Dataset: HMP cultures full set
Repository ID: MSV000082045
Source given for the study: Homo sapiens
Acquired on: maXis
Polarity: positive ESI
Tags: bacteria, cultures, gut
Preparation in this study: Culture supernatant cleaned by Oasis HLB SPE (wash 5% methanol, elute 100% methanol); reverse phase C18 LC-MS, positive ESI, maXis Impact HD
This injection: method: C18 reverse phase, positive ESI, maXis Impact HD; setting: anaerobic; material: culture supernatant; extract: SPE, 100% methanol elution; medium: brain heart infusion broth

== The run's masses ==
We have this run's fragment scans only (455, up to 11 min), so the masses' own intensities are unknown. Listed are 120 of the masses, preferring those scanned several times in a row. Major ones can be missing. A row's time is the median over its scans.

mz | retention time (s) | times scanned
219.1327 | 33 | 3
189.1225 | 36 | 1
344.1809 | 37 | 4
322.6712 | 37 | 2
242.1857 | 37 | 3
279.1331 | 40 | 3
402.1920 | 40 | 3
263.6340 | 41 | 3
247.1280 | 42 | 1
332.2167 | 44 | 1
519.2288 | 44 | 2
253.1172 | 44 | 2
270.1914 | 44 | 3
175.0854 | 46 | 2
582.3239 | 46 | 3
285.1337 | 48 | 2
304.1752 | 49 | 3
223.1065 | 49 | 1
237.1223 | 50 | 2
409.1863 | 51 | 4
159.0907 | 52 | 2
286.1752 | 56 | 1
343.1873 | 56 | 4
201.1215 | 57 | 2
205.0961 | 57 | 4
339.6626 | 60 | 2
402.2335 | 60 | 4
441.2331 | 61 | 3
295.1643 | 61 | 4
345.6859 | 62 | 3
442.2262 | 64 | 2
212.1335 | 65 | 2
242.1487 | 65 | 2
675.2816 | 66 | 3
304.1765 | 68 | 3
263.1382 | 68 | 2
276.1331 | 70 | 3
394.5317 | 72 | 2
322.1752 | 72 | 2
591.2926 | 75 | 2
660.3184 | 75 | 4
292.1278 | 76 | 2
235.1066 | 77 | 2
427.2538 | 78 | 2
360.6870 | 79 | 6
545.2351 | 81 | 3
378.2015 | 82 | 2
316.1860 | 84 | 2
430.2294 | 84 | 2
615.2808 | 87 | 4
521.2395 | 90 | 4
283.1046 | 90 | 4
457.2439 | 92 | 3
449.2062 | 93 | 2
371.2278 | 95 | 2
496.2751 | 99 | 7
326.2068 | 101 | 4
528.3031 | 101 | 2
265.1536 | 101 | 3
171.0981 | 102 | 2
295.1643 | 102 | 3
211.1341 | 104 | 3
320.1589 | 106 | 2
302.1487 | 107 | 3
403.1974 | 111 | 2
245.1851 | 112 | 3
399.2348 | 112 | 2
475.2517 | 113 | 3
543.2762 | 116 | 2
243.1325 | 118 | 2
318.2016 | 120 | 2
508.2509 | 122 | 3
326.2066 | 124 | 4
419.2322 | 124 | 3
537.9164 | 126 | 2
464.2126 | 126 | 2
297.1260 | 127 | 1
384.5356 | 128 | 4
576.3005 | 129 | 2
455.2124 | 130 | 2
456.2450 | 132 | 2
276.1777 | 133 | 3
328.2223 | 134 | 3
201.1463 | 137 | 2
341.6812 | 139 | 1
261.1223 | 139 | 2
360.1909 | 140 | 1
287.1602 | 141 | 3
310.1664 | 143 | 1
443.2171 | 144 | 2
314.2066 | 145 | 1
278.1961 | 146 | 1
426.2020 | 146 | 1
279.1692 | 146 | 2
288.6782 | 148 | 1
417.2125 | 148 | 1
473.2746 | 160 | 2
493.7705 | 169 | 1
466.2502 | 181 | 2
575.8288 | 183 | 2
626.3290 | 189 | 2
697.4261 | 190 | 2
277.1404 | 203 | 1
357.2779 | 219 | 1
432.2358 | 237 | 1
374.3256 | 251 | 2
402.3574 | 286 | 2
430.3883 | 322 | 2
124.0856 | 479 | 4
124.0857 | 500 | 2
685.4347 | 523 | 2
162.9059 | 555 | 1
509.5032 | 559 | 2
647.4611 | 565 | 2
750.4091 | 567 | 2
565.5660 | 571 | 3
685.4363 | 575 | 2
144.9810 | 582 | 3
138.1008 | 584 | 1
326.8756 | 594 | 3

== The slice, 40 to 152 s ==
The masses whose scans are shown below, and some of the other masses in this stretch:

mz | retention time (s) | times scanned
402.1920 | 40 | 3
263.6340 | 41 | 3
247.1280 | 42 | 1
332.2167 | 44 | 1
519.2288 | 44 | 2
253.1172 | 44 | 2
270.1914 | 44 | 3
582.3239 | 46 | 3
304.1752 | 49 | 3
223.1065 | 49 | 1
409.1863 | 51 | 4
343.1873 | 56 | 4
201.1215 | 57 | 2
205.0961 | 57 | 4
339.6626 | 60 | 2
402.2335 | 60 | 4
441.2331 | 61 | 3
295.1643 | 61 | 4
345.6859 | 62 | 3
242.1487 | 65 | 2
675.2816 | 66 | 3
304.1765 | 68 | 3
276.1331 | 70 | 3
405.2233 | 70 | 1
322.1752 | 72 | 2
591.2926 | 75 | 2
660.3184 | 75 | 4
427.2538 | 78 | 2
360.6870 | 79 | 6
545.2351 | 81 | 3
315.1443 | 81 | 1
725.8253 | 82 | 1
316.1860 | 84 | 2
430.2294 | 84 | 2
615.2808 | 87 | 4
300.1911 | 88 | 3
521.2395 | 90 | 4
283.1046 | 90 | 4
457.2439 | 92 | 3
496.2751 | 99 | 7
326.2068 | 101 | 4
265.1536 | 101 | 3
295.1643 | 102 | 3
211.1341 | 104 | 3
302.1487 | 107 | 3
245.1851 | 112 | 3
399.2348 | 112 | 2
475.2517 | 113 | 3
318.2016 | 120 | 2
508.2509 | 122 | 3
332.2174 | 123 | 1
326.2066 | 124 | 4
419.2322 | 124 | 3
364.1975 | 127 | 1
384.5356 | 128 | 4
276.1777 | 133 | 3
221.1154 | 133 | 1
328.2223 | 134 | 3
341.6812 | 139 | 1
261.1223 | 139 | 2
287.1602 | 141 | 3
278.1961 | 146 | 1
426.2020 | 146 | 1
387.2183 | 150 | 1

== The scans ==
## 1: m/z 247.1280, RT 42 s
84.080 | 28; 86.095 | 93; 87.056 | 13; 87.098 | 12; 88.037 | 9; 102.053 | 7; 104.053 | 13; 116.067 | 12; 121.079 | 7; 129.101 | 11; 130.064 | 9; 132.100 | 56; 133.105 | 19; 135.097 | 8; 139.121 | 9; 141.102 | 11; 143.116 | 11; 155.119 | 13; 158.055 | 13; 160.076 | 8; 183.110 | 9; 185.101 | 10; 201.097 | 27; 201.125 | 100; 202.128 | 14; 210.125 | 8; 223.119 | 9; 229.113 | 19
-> Low-mass fragments fit 155.119 C8H15N2O+, 87.056 C3H7N2O+, 86.095 C5H12N+, 84.080 C5H10N+.

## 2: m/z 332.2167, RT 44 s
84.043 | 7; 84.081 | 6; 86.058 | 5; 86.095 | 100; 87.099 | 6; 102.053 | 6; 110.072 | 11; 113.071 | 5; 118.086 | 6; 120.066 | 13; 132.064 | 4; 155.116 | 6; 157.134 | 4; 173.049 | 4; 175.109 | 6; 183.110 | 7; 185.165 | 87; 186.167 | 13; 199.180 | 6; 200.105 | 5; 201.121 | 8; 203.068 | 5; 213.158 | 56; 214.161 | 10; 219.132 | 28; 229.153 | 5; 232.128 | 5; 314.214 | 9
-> Ion C15H30N3O5+, likely [M+H]+ of C15H29N3O5; structure open. Confidence 0.96. Class: Polypeptides.
Candidates for C15H29N3O5 [M+H]+, with the chance of each: 26% Ile-Val-Thr, CCC(C)C(N)C(=O)NC(C(=O)NC(C(=O)O)C(C)O)C(C)C; 21% Leu-Val-Thr, CC(C)CC(N)C(=O)NC(C(=O)NC(C(=O)O)C(C)O)C(C)C; 53% not listed
Fragment ions: 84.043 C4H6NO+; 84.081 C5H10N+; 102.053 C4H8NO2+; 110.072 C5H8N3+; 113.071 C5H9N2O+; 118.086 C5H12NO2+; 132.064 C5H10NO3+; 155.116 C8H15N2O+ (loss of C7H15NO4); 157.134 C8H17N2O+ (loss of C7H13NO4); 185.165 C10H21N2O+ (loss of C5H9NO4); 199.180 C11H23N2O+ (loss of C4H7NO4); 200.105 C13H14NO+; 213.158 C11H21N2O2+ (loss of C4H9NO3); 219.132 C9H19N2O4+ (loss of C6H11NO); 229.153 C11H21N2O3+ (loss of C4H9NO2); 232.128 C9H18N3O4+ (loss of C6H12O)

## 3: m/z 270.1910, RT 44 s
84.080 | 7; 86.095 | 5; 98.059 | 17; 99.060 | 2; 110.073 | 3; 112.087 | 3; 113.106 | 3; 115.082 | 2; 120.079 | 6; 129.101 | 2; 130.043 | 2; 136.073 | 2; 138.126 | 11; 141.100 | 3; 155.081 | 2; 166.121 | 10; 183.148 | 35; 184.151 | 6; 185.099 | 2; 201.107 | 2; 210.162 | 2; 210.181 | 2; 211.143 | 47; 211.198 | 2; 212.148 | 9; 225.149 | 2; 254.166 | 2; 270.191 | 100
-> Tentatively cyclo(L-Leu-Arg), CC(C)CC1NC(=O)C(CCCNC(=N)N)NC1=O or a related isomer (C12H23N5O2, [M+H]+). Confidence 0.51. Class: Carboxylic acids and derivatives.
Candidates for C12H23N5O2 [M+H]+, with the chance of each: 44% cyclo(L-Leu-Arg), CC(C)CC1NC(=O)C(CCCNC(=N)N)NC1=O; 7% CCC(C)C1NC(=O)C(CCCNC(=N)N)NC1=O (in silico); 49% not listed
Fragment ions: 84.080 C5H10N+ (loss of C7H14N4O2); 86.095 C5H12N+ (loss of C7H12N4O2); 112.087 C5H10N3+ (loss of C7H14N2O2); 113.106 C6H13N2+ (loss of C6H11N3O2); 129.101 C6H13N2O+ (loss of C6H11N3O); 138.126 C9H16N+ (loss of C3H8N4O2); 155.081 C7H11N2O2+ (loss of C5H13N3); 183.148 C10H19N2O+ (loss of C2H5N3O); 211.143 C11H19N2O2+ (loss of CH5N3); 270.191 C12H24N5O2+ (precursor)

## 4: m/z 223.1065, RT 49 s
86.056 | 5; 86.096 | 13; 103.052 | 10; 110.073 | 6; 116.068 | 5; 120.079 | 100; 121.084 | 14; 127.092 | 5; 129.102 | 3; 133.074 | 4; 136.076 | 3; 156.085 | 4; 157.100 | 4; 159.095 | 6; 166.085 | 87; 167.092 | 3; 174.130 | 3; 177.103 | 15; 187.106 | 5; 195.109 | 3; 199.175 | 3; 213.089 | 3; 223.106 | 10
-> Likely Glycyl-phenylalanine, NCC(=O)NC(Cc1ccccc1)C(=O)O or a close isomer (C11H14N2O3, [M+H]+). Confidence 0.89. Class: Carboxylic acids and derivatives.
Fragment ions: 86.096 C5H12N+ (loss of C6H3NO3); 166.085 C9H12NO2+ (loss of C2H3NO); 177.103 C10H13N2O+ (loss of CH2O2); 223.106 C11H15N2O3+ (precursor)

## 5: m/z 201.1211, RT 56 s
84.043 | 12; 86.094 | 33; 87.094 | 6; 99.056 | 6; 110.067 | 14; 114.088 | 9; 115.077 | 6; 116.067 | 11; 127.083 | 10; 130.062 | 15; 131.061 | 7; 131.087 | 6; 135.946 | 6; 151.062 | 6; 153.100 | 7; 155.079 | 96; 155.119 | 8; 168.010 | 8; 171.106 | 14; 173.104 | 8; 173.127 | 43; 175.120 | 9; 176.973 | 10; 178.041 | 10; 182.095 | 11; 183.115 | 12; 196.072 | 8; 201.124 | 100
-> Neutral losses: C2H6O to 155.079.

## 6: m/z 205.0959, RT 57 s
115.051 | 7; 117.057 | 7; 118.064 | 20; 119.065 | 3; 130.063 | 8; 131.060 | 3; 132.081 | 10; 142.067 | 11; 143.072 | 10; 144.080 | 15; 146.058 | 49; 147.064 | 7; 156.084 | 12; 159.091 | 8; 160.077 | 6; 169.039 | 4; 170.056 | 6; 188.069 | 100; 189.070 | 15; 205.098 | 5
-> [M+H]+ of C11H12N2O2, probably Tryptophan, NC(Cc1c[nH]c2ccccc12)C(=O)O. Confidence 0.81. Class: Indoles and derivatives.
Candidates for C11H12N2O2 [M+H]+, with the chance of each: 81% Tryptophan, NC(Cc1c[nH]c2ccccc12)C(=O)O; 19% not listed
Fragment ions: 115.051 C4H7N2O2+ (loss of C7H6); 118.064 C8H8N+ (*c1c[nH]c2ccccc12); 132.081 C9H10N+ (*Cc1c[nH]c2ccccc12); 143.072 C10H9N+•; 144.080 C10H10N+ (loss of CH3NO2); 159.091 C10H11N2+ tryptophan immonium; 188.069 C11H10NO2+ (loss of NH3); 205.098 C11H13N2O2+ (precursor)

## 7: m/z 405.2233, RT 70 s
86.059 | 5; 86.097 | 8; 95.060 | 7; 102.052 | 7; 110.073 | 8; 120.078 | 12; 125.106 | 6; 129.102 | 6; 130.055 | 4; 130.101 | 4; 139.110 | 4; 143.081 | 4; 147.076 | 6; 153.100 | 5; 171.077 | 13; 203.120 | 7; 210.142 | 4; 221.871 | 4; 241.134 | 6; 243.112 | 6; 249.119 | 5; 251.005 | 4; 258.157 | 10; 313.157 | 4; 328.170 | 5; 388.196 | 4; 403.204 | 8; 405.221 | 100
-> Neutral losses: NH3 to 388.196. Low-mass fragments fit 147.076 C5H11N2O3+, 143.081 C6H11N2O2+, 95.060 C5H7N2+, 86.097 C5H12N+, 86.059 C4H8NO+.

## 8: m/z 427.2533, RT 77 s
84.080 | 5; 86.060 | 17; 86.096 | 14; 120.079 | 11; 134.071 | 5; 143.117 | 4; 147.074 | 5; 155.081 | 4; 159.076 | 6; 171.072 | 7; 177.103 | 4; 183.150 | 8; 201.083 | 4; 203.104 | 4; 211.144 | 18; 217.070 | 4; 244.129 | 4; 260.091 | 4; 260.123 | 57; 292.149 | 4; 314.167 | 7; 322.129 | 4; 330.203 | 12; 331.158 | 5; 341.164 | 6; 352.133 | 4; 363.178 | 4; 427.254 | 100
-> Ion formula probably C20H35N4O6+. A better scan would help confirm this. Confidence 0.71.
Fragment ions: 84.080 C5H10N+; 86.060 C4H8NO+; 86.096 C5H12N+; 134.071 C7H8N3+; 143.117 C7H15N2O+; 155.081 C7H11N2O2+; 159.076 C6H11N2O3+; 177.103 C10H13N2O+; 211.144 C11H19N2O2+; 244.129 C10H18N3O4+ (loss of C10H17NO2); 260.123 C10H18N3O5+ (loss of C10H17NO); 292.149 C11H22N3O6+ (loss of C9H13N); 331.158 C13H23N4O6+ (loss of C7H12); 427.254 C20H35N4O6+ (precursor)

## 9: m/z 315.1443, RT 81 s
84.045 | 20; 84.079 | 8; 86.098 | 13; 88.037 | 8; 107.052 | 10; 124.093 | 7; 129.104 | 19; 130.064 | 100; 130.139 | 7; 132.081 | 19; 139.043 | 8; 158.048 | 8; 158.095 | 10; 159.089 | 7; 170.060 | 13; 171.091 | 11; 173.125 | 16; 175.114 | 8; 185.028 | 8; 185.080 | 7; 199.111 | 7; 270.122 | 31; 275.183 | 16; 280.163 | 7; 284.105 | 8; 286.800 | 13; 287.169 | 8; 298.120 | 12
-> Ion formula probably C16H19N4O3+. Confidence 0.59.
Fragment ions: 84.045 C4H6NO+; 130.064 C9H8N+ (loss of C7H11N3O3); 132.081 C9H10N+ (loss of C7H9N3O3); 158.095 C11H12N+ (loss of C5H7N3O3); 170.060 C11H8NO+ (loss of C5H11N3O2); 171.091 C11H11N2+ (loss of C5H8N2O3); 185.080 C10H9N4+ (loss of C6H10O3); 199.111 C14H15O+ (loss of C2H4N4O2); 270.122 C15H16N3O2+ (loss of CH3NO); 298.120 C16H16N3O3+ (loss of NH3)

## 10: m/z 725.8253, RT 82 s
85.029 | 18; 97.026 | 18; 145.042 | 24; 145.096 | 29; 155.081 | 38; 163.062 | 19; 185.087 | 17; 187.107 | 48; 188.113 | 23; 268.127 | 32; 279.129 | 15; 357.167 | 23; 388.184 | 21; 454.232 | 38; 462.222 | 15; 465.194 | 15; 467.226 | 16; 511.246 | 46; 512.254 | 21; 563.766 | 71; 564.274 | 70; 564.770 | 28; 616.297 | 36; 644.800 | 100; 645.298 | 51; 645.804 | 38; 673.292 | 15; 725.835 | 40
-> Low-mass fragments fit 145.096 C6H13N2O2+.

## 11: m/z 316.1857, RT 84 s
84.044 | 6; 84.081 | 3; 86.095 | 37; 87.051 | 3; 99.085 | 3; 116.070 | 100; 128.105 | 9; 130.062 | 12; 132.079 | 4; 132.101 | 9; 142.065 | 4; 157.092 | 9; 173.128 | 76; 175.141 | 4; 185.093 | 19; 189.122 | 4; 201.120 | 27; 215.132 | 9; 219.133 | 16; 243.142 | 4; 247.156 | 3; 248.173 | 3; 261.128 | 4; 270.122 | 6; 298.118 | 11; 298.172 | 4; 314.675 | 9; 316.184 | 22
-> Ion C14H26N3O5+, likely [M+H]+ of C14H25N3O5; structure open. Confidence 1.00.
Candidates for C14H25N3O5 [M+H]+, with the chance of each: 7% Ser-Ile-Pro, CCC(C)C(NC(=O)C(N)CO)C(=O)N1CCCC1C(=O)O; 4% Ser-Leu-Pro, CC(C)CC(NC(=O)C(N)CO)C(=O)N1CCCC1C(=O)O; 4% Leu-Ser-Pro, CC(C)CC(N)C(=O)NC(CO)C(=O)N1CCCC1C(=O)O; 85% not listed
Fragment ions: 84.044 C4H6NO+; 116.070 C5H10NO2+; 128.105 C7H14NO+ (loss of C7H12N2O4); 130.062 C4H8N3O2+ (loss of C10H18O3); 132.101 C6H14NO2+ (loss of C8H12N2O3); 142.065 C10H8N+; 173.128 C8H17N2O2+ (loss of C6H9NO3); 185.093 C8H13N2O3+ (loss of C6H13NO2); 189.122 C8H17N2O3+ (loss of C6H9NO2); 219.133 C9H19N2O4+ (loss of C5H7NO); 316.184 C14H26N3O5+ (precursor)

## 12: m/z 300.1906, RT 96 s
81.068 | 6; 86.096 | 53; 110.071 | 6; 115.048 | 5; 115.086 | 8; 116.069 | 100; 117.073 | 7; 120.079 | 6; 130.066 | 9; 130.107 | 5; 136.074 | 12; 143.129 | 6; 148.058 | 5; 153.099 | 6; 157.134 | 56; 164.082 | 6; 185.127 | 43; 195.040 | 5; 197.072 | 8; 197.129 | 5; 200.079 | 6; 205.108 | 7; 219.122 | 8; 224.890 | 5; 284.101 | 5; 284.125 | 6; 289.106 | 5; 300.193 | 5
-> Ion C14H26N3O4+, likely [M+H]+ of C14H25N3O4; structure open. A better scan would help confirm this. Confidence 0.87.
Fragment ions: 81.068 C6H9+; 86.096 C5H12N+; 110.071 C5H8N3+ (loss of C9H18O4); 115.086 C5H11N2O+ (loss of C9H15NO3); 157.134 C8H17N2O+ (loss of C6H9NO3); 164.082 C8H10N3O+; 185.127 C9H17N2O2+ (loss of C5H9NO2); 300.193 C14H26N3O4+ (precursor)

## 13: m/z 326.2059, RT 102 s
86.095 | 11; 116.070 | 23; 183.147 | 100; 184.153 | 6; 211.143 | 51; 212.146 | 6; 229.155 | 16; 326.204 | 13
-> Ion C16H28N3O4+, likely [M+H]+ of C16H27N3O4; structure open. Confidence 0.98.
Candidates for C16H27N3O4 [M+H]+, with the chance of each: 47% Pro-Ile-Pro, CCC(C)C(NC(=O)C1CCCN1)C(=O)N1CCCC1C(=O)O; 14% Pro-Leu-Pro, CC(C)CC(NC(=O)C1CCCN1)C(=O)N1CCCC1C(=O)O; 39% not listed
Fragment ions: 86.095 C5H12N+; 116.070 C5H10NO2+; 211.143 C11H19N2O2+ (loss of C5H9NO2); 229.155 C11H21N2O3+ (loss of C5H7NO); 326.204 C16H28N3O4+ (precursor)

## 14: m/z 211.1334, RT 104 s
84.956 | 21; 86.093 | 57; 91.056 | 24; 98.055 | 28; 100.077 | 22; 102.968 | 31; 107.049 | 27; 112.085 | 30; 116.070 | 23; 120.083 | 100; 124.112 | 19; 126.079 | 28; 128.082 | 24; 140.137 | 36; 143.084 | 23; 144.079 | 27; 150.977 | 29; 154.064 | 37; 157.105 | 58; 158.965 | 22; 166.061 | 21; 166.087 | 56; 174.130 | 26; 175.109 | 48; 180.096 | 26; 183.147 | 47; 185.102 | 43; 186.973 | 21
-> Ion formula probably C12H19O3+. A better scan would help confirm this.

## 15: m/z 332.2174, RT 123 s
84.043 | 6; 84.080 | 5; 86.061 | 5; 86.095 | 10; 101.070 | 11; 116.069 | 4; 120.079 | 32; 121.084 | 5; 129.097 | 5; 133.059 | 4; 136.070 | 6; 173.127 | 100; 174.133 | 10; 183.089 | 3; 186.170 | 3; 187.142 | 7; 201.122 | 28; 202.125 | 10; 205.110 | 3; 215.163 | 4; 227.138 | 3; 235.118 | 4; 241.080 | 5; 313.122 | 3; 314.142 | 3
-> Ion formula probably C15H30N3O5+. Confidence 0.57.
Candidates for C15H29N3O5 [M+H]+, with the chance of each: 21% Ser-Leu-Leu, CC(C)CC(NC(=O)C(CC(C)C)NC(=O)C(N)CO)C(=O)O; 11% Ser-Ile-Ile, CCC(C)C(NC(=O)C(NC(=O)C(N)CO)C(C)CC)C(=O)O; 6% Thr-Val-Leu, CC(C)CC(NC(=O)C(NC(=O)C(N)C(C)O)C(C)C)C(=O)O; 6% Ser-Ile-Leu, CCC(C)C(NC(=O)C(N)CO)C(=O)NC(CC(C)C)C(=O)O; 4% Thr-Val-Ile, CCC(C)C(NC(=O)C(NC(=O)C(N)C(C)O)C(C)C)C(=O)O; 52% not listed
Fragment ions: 84.080 C5H10N+; 86.061 C4H8NO+; 101.070 C4H9N2O+; 173.127 C8H17N2O2+ (loss of C7H13NO3); 201.122 C9H17N2O3+ (loss of C6H13NO2); 215.163 C12H23O3+ (loss of C3H7N3O2)

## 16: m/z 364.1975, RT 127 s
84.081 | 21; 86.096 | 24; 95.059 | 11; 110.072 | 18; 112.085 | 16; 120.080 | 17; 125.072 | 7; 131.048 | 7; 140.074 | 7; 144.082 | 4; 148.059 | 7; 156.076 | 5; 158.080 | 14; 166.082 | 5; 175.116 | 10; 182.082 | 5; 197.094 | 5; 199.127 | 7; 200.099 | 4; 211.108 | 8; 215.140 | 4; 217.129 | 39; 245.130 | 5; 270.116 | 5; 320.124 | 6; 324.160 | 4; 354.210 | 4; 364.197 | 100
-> Low-mass fragments fit 86.096 C5H12N+, 84.081 C5H10N+.

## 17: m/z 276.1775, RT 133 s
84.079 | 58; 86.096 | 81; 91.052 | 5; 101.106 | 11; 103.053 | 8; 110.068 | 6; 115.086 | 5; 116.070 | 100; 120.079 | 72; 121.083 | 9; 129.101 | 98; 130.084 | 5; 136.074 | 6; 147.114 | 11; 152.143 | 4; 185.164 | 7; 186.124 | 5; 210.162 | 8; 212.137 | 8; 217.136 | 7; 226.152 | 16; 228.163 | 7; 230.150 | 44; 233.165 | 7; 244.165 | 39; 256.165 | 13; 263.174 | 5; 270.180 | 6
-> Low-mass fragments fit 116.070 C5H10NO2+, 115.086 C5H11N2O+, 101.106 C5H13N2+, 86.096 C5H12N+.

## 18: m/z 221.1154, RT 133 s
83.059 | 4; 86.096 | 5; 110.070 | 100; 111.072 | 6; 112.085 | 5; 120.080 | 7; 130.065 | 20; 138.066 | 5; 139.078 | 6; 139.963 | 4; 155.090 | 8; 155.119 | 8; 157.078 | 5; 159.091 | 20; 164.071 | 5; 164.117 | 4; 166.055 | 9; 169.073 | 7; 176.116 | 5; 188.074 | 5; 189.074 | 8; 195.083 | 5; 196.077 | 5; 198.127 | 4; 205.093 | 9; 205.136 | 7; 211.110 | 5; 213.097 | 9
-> Low-mass fragments fit 86.096 C5H12N+.

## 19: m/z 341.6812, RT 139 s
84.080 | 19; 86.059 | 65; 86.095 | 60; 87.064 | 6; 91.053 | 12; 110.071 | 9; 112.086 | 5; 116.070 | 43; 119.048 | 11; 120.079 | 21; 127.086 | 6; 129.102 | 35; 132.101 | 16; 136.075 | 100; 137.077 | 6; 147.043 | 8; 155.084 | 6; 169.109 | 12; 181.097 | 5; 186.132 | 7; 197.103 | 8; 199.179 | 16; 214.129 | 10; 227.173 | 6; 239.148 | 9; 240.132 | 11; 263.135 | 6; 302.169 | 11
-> Low-mass fragments fit 116.070 C5H10NO2+, 86.095 C5H12N+, 86.059 C4H8NO+, 84.080 C5H10N+.

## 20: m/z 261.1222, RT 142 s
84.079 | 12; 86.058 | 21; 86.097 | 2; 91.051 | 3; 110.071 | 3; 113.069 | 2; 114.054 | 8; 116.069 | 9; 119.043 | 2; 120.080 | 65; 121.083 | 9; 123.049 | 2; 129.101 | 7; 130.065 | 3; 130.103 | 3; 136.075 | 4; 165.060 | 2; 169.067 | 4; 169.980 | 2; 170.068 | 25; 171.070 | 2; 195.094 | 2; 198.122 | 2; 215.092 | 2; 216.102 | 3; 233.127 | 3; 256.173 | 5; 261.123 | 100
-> [M+H]+ of C14H16N2O3; best candidate, uncertain: cyclo(Phe-4-Hyp), O=C1C(Cc2ccccc2)N=C(O)C2CC(O)CN12. Confidence 0.52.
Candidates for C14H16N2O3 [M+H]+, with the chance of each: 52% cyclo(Phe-4-Hyp), O=C1C(Cc2ccccc2)N=C(O)C2CC(O)CN12; 30% cyclo(-L-Phe-D-6-Hyp), O=C1C(Cc2ccccc2)N=C(O)C2(O)CCCN12; 4% 3S-hydroxylcyclo(S-Pro-S-Phe), O=C1NC(Cc2ccccc2)C(=O)N2C(O)CCC12; 3% O=C1NC(Cc2ccccc2)C(=O)N2CCC(O)C12; 11% not listed
Fragment ions: 114.054 C5H8NO2+ (loss of C9H9NO); 116.069 C5H10NO2+ (loss of C9H7NO); 129.101 C6H13N2O+ (loss of C8H4O2); 130.065 C9H8N+ (loss of C5H9NO3); 136.075 C8H10NO+ (loss of C6H7NO2); 170.068 C7H10N2O3+•; 216.102 C13H14NO2+ (loss of CH3NO); 233.127 C13H17N2O2+ (loss of CO); 261.123 C14H17N2O3+ (precursor)

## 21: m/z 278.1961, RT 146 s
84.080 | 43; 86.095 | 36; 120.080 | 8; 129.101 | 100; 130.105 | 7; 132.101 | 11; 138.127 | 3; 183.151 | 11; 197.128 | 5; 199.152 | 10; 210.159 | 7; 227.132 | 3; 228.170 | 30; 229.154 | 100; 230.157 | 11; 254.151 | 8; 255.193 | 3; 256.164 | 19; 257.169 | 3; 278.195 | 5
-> Low-mass fragments fit 86.095 C5H12N+, 84.080 C5H10N+.

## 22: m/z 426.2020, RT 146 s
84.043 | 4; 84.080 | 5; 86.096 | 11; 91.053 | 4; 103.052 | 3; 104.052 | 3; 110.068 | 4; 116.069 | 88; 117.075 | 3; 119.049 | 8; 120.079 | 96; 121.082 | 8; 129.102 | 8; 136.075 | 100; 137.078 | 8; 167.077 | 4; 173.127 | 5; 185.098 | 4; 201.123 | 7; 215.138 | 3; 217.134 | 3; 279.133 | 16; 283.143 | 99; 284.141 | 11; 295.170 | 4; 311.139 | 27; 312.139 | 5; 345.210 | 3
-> Likely Phe-Tyr-Pro, NC(Cc1ccccc1)C(=O)NC(Cc1ccc(O)cc1)C(=O)N1CCCC1C(=O)O or a close isomer (C23H27N3O5, [M+H]+). Confidence 0.73. Class: Carboxylic acids and derivatives.
Fragment ions: 84.080 C5H10N+; 86.096 C5H12N+; 91.053 C7H7+; 116.069 C5H10NO2+; 119.049 C8H7O+; 129.102 C6H13N2O+; 136.075 C8H10NO+; 173.127 C8H17N2O2+; 201.123 C9H17N2O3+; 279.133 C14H19N2O4+ (loss of C9H9NO); 283.143 C17H19N2O2+ (loss of C6H9NO3); 284.141 C21H18N+; 311.139 C18H19N2O3+ (loss of C5H9NO2); 312.139 C22H18NO+

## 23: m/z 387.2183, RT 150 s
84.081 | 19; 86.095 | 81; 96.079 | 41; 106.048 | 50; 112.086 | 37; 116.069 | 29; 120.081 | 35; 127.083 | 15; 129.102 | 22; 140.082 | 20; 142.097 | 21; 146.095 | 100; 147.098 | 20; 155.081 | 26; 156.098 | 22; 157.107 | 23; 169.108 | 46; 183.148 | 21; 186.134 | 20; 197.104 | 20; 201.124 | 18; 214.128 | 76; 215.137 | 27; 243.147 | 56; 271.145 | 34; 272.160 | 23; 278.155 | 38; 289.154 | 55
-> Low-mass fragments fit 106.048 C3H8NO3+, 86.095 C5H12N+, 84.081 C5H10N+.

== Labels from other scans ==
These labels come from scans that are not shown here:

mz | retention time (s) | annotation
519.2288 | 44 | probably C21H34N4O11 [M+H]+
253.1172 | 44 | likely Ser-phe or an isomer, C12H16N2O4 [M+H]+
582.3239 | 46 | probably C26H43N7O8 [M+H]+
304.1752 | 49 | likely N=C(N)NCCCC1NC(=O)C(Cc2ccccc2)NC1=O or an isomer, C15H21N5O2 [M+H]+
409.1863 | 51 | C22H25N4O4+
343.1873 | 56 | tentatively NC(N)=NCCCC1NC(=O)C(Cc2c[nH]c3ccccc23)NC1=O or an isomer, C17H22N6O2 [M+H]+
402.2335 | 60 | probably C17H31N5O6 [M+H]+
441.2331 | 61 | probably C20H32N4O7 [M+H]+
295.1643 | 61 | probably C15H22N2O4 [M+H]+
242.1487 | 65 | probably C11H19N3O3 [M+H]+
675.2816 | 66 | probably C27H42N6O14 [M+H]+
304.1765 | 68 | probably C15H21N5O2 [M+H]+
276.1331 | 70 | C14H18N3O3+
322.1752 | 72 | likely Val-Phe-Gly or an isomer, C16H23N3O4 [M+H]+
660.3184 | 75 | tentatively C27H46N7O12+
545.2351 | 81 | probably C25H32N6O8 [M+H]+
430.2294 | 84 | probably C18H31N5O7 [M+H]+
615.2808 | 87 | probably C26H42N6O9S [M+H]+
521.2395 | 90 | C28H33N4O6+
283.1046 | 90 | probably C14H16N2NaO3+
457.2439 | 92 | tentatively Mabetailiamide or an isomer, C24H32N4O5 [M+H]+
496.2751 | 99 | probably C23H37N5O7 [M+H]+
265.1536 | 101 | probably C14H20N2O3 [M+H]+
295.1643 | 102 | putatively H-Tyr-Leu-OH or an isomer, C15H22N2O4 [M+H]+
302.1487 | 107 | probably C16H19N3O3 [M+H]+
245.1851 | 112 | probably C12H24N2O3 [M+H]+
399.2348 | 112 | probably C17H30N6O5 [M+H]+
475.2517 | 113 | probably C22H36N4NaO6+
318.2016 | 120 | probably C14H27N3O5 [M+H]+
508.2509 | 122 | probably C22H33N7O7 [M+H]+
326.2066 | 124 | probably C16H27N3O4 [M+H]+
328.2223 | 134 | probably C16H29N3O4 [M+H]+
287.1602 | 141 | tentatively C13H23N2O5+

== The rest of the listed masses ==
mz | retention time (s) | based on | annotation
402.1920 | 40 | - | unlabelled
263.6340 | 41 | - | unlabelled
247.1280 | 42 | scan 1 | unlabelled
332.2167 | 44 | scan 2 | probably C15H29N3O5 [M+H]+
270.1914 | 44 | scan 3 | tentatively cyclo(L-Leu-Arg) or an isomer, C12H23N5O2 [M+H]+
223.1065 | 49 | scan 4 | likely Glycyl-phenylalanine or an isomer, C11H14N2O3 [M+H]+
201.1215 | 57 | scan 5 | unlabelled
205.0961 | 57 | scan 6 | likely Tryptophan, C11H12N2O2 [M+H]+
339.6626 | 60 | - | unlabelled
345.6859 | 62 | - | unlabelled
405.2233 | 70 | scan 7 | unlabelled
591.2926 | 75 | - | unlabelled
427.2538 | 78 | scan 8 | tentatively C20H35N4O6+
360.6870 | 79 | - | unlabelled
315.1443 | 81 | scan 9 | tentatively C16H19N4O3+
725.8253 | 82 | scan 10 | unlabelled
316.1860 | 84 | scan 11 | probably C14H25N3O5 [M+H]+
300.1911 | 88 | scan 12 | probably C14H25N3O4 [M+H]+
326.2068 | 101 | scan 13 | probably C16H27N3O4 [M+H]+
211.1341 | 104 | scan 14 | tentatively C12H19O3+
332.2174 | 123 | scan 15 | tentatively C15H30N3O5+
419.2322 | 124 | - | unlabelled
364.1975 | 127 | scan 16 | unlabelled
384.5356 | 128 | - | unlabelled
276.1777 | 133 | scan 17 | unlabelled
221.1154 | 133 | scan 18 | unlabelled
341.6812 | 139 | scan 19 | unlabelled
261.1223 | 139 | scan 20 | tentatively cyclo(Phe-4-Hyp), C14H16N2O3 [M+H]+
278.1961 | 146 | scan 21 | unlabelled
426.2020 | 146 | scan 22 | likely Phe-Tyr-Pro or an isomer, C23H27N3O5 [M+H]+
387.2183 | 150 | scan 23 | unlabelled